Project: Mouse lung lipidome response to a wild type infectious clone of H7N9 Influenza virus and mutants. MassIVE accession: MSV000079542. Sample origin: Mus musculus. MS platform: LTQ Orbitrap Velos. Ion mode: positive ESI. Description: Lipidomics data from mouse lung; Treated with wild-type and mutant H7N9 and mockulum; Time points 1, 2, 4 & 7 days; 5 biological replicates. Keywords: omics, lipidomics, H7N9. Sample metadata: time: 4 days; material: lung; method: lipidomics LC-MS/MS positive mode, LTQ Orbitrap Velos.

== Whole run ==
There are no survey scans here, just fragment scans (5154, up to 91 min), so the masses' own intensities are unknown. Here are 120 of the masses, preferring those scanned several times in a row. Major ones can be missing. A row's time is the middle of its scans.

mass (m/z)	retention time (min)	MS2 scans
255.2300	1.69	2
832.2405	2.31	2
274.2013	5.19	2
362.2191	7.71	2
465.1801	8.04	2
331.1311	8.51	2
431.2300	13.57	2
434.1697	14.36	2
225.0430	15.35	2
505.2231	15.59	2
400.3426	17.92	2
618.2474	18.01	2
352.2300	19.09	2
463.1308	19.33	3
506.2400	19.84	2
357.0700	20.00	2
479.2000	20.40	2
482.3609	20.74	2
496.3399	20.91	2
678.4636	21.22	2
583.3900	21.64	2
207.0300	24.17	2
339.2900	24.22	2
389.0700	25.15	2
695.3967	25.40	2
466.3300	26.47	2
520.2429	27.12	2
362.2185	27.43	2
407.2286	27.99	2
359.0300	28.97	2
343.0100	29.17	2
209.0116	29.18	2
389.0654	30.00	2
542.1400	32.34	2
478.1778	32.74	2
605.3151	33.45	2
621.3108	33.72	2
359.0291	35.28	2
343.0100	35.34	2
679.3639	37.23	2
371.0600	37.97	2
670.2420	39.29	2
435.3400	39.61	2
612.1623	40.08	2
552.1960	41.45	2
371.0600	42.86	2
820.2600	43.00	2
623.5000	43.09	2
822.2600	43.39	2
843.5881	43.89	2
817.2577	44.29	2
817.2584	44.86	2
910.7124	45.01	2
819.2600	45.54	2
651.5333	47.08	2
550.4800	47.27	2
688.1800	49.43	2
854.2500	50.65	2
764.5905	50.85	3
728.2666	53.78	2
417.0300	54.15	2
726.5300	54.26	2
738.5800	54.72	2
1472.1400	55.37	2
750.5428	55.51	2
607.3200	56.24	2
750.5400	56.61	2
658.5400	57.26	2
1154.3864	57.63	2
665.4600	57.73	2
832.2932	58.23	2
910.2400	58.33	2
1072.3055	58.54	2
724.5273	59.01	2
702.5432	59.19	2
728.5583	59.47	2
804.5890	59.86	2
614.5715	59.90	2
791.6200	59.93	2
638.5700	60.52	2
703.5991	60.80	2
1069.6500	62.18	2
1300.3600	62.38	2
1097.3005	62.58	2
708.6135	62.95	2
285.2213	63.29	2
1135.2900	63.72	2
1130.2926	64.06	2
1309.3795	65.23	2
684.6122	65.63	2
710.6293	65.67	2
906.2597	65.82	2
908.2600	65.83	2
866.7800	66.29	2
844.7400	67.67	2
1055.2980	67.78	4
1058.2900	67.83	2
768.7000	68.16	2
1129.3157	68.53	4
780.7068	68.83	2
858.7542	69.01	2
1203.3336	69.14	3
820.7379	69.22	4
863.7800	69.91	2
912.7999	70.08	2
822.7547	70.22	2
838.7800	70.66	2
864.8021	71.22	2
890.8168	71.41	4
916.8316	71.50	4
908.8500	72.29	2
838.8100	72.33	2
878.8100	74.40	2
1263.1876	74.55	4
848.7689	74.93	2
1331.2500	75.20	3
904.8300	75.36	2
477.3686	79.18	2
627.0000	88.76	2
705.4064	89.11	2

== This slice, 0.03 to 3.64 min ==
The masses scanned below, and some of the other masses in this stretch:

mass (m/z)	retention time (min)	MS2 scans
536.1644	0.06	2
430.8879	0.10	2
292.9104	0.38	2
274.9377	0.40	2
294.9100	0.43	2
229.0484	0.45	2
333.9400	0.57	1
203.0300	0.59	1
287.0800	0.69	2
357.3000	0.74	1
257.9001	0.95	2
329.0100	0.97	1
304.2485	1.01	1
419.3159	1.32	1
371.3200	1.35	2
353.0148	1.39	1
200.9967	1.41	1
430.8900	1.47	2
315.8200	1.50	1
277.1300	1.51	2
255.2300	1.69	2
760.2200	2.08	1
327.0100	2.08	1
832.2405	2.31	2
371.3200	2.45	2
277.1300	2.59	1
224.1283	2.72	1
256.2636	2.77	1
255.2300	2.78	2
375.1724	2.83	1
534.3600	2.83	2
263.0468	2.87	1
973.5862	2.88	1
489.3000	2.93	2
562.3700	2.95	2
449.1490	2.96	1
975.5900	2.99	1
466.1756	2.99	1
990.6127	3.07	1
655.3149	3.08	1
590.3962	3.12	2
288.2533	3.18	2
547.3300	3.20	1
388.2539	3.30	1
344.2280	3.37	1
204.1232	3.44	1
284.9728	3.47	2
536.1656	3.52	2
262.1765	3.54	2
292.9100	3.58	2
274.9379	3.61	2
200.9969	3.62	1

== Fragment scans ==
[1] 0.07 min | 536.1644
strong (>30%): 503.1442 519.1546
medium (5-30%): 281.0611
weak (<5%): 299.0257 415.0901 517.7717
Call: Likely siloxane background ion. A better scan would help confirm this. (p = 0.93)

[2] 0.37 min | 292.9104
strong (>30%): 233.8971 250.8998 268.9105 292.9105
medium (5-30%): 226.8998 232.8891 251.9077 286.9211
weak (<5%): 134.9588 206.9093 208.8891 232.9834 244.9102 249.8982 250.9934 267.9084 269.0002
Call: Likely inorganic or metal-containing ion. (p = 0.80)

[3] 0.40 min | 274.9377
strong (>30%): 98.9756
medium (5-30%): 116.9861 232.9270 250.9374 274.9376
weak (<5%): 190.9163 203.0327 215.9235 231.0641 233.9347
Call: Likely inorganic or metal-containing ion. (p = 0.80)

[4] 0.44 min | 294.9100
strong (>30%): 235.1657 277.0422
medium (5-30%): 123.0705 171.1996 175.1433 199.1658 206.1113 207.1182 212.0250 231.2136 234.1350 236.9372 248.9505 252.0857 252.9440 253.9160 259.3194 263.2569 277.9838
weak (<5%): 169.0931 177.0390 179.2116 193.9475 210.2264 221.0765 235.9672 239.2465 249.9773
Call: Likely inorganic or metal-containing ion. A better scan would help confirm this. (p = 0.78)

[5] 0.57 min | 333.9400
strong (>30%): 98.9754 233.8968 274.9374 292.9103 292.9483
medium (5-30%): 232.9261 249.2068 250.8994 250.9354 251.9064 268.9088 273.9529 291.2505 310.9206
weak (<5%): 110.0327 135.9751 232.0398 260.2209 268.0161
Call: Likely inorganic or metal-containing ion. (p = 0.80)

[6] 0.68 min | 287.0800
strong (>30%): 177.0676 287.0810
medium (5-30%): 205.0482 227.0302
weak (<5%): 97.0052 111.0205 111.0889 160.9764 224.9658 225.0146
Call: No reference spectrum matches. Tentative formulas, best first: C9H21O6P2+, score 0.21.

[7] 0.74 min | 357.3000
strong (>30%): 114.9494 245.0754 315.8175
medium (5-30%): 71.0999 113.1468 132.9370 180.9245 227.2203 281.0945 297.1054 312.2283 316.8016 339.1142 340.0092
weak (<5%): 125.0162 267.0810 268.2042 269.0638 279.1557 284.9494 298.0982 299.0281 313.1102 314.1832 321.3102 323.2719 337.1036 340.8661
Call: Ion formula probably C21H41O4+. A better scan would help confirm this. Some main peaks are unassigned, so the spectrum may be mixed.

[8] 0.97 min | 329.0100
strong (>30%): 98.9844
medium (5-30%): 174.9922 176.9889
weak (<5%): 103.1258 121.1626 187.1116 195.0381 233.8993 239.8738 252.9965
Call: Likely inorganic or metal-containing ion. A better scan would help confirm this. (p = 0.77)

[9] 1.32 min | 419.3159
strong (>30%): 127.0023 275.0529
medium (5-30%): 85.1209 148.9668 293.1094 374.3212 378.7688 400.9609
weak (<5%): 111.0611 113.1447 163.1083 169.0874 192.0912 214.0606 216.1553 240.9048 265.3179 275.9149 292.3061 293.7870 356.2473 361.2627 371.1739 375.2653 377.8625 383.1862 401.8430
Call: Ion formula probably C26H43O4+. A better scan would help confirm this. Some main peaks are unassigned, so the spectrum may be mixed.

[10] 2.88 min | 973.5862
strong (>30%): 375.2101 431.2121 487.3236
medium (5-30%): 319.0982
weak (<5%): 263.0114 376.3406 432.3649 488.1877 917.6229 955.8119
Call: Likely formula C29H43O4P ([2M+H]+, ion C58H87O8P2+). Another ion of the same compound would help confirm this. (p = 0.81).
Peak assignments: 319.0982 C20H15O4+

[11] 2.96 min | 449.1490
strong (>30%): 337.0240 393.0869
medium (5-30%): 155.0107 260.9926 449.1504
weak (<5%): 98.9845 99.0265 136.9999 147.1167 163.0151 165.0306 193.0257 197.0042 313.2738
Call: Likely formula C19H30O8P2 ([M+H]+, ion C19H31O8P2+). (p = 0.71).
Peak assignments: 155.0107 C3H8O5P+; 260.9926 C5H11O8P2+ (loss of C14H20); 337.0240 C11H15O8P2+ (loss of C8H16); 393.0869 C15H23O8P2+ (loss of C4H8); 449.1504 precursor
Chance of each structure for C19H30O8P2 [M+H]+: CC(C)(C)c1ccc(OP2(=O)OCC3(COP(=O)(O)OC3)CO2)c(C(C)(C)C)c1: 51%; other: 49%

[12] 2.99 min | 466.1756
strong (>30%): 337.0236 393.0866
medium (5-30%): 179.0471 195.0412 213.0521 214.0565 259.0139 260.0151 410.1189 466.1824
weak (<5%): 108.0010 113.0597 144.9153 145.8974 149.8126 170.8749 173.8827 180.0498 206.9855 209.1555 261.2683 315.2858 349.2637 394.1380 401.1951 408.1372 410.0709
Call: Ion formula probably C19H34NO8P2+. Another ion of the same compound would help confirm this. (p = 0.69).
Peak assignments: 179.0471 C6H12O4P+; 195.0412 C6H12O5P+; 259.0139 C6H13O7P2+; 337.0236 C11H15O8P2+ (loss of C8H19N); 393.0866 C15H23O8P2+ (loss of C4H11N)

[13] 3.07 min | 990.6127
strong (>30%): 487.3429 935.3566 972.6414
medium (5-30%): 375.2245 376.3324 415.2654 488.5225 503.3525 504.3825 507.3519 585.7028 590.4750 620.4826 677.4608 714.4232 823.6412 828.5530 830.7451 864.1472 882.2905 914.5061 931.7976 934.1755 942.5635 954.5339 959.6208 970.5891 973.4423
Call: Ion formula probably C58H90NO8P2+. Another ion of the same compound would help confirm this.

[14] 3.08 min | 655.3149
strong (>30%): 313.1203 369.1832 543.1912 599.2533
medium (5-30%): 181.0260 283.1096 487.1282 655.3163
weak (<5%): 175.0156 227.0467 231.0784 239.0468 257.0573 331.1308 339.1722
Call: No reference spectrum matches. Tentative formulas, best first: C40H44N2NaO5+, score 0.38. Precursor loses C4H8 to 599.2533.

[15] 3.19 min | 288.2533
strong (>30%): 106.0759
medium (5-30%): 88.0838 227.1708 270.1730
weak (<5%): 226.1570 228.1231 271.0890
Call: Ion formula probably C16H34NO3+. Some main peaks are unassigned, so the spectrum may be mixed.

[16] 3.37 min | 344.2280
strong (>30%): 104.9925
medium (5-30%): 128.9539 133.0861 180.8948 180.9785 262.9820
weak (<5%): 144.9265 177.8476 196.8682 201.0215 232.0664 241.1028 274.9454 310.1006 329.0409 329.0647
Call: The ion is C14H34NO8+. Some main peaks are unassigned, so the spectrum may be mixed.

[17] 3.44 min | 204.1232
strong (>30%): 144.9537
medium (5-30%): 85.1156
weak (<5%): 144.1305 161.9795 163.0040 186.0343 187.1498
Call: Ion formula probably C9H18NO4+. Some main peaks are unassigned, so the spectrum may be mixed.

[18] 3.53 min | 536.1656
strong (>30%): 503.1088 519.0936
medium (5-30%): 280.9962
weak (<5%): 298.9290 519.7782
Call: Likely siloxane background ion. A better scan would help confirm this. (p = 0.93)

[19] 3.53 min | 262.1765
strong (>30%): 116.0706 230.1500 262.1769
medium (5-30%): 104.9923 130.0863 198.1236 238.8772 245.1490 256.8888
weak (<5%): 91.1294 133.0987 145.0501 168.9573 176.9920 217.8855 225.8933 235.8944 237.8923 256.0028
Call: Likely formula C11H23N3O4 ([M+H]+, ion C11H24N3O4+). (p = 0.84). Class: Carboxylic acids and derivatives.
Peak assignments: 116.0706 C5H10NO2+ (loss of C6H14N2O2); 130.0863 C6H12NO2+ (loss of C5H12N2O2); 145.0501 C6H9O4+ (loss of C5H15N3); 198.1236 C9H16N3O2+; 230.1500 C10H20N3O3+ (loss of CH4O); 245.1490 C11H21N2O4+ (loss of NH3); 262.1769 precursor
Chance of each structure for C11H23N3O4 [M+H]+: COC(=O)NCCCCNCCCNC(=O)OC (in silico): 22%; other: 78%

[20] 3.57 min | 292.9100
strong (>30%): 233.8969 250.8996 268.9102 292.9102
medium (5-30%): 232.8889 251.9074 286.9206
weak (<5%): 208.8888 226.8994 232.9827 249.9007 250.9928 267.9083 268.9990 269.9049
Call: Likely inorganic or metal-containing ion. (p = 0.80)

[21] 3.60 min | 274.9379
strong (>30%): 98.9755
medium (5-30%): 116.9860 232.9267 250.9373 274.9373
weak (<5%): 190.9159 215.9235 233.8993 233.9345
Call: Likely inorganic or metal-containing ion. (p = 0.80)

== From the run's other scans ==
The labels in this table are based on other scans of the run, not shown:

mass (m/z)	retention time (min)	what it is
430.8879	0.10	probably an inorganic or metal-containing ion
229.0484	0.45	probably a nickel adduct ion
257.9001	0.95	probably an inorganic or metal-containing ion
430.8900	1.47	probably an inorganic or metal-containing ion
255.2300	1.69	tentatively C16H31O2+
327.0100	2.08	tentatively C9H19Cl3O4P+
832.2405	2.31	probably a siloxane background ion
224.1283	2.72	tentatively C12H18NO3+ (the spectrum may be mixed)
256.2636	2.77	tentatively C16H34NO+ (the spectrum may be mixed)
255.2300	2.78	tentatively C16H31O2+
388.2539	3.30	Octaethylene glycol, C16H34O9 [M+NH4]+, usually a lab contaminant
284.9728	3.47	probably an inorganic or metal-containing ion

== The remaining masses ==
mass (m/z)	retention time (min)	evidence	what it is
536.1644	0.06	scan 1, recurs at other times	probably a siloxane background ion (perhaps background, or a peak's tail)
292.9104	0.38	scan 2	probably an inorganic or metal-containing ion
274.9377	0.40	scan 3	probably an inorganic or metal-containing ion
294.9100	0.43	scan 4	probably an inorganic or metal-containing ion
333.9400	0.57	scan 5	probably an inorganic or metal-containing ion
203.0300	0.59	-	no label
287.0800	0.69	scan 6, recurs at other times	no label (perhaps background, or a peak's tail)
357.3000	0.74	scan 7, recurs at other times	tentatively C21H41O4+ (the spectrum may be mixed) (perhaps background, or a peak's tail)
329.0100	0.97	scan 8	probably an inorganic or metal-containing ion
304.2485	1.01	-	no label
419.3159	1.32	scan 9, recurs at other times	tentatively C26H43O4+ (the spectrum may be mixed) (perhaps background, or a peak's tail)
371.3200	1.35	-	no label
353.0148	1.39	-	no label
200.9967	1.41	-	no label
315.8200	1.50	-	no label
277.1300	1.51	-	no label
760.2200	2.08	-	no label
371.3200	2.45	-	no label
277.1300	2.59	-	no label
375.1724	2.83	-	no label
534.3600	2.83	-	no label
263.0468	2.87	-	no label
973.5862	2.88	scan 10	probably C29H43O4P [2M+H]+
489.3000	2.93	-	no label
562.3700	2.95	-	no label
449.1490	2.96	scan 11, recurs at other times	probably C19H30O8P2 [M+H]+ (perhaps background, or a peak's tail)
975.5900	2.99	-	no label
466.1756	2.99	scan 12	tentatively C19H34NO8P2+
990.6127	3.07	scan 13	tentatively C58H90NO8P2+
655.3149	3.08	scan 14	no label
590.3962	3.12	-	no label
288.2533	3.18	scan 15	tentatively C16H34NO3+ (the spectrum may be mixed)
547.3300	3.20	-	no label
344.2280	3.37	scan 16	probably C14H34NO8+ (the spectrum may be mixed)
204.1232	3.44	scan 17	tentatively C9H18NO4+ (the spectrum may be mixed)
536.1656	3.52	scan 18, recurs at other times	probably a siloxane background ion (perhaps background, or a peak's tail)
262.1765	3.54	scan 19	probably C11H23N3O4 [M+H]+
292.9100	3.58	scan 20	probably an inorganic or metal-containing ion
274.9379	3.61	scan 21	probably an inorganic or metal-containing ion
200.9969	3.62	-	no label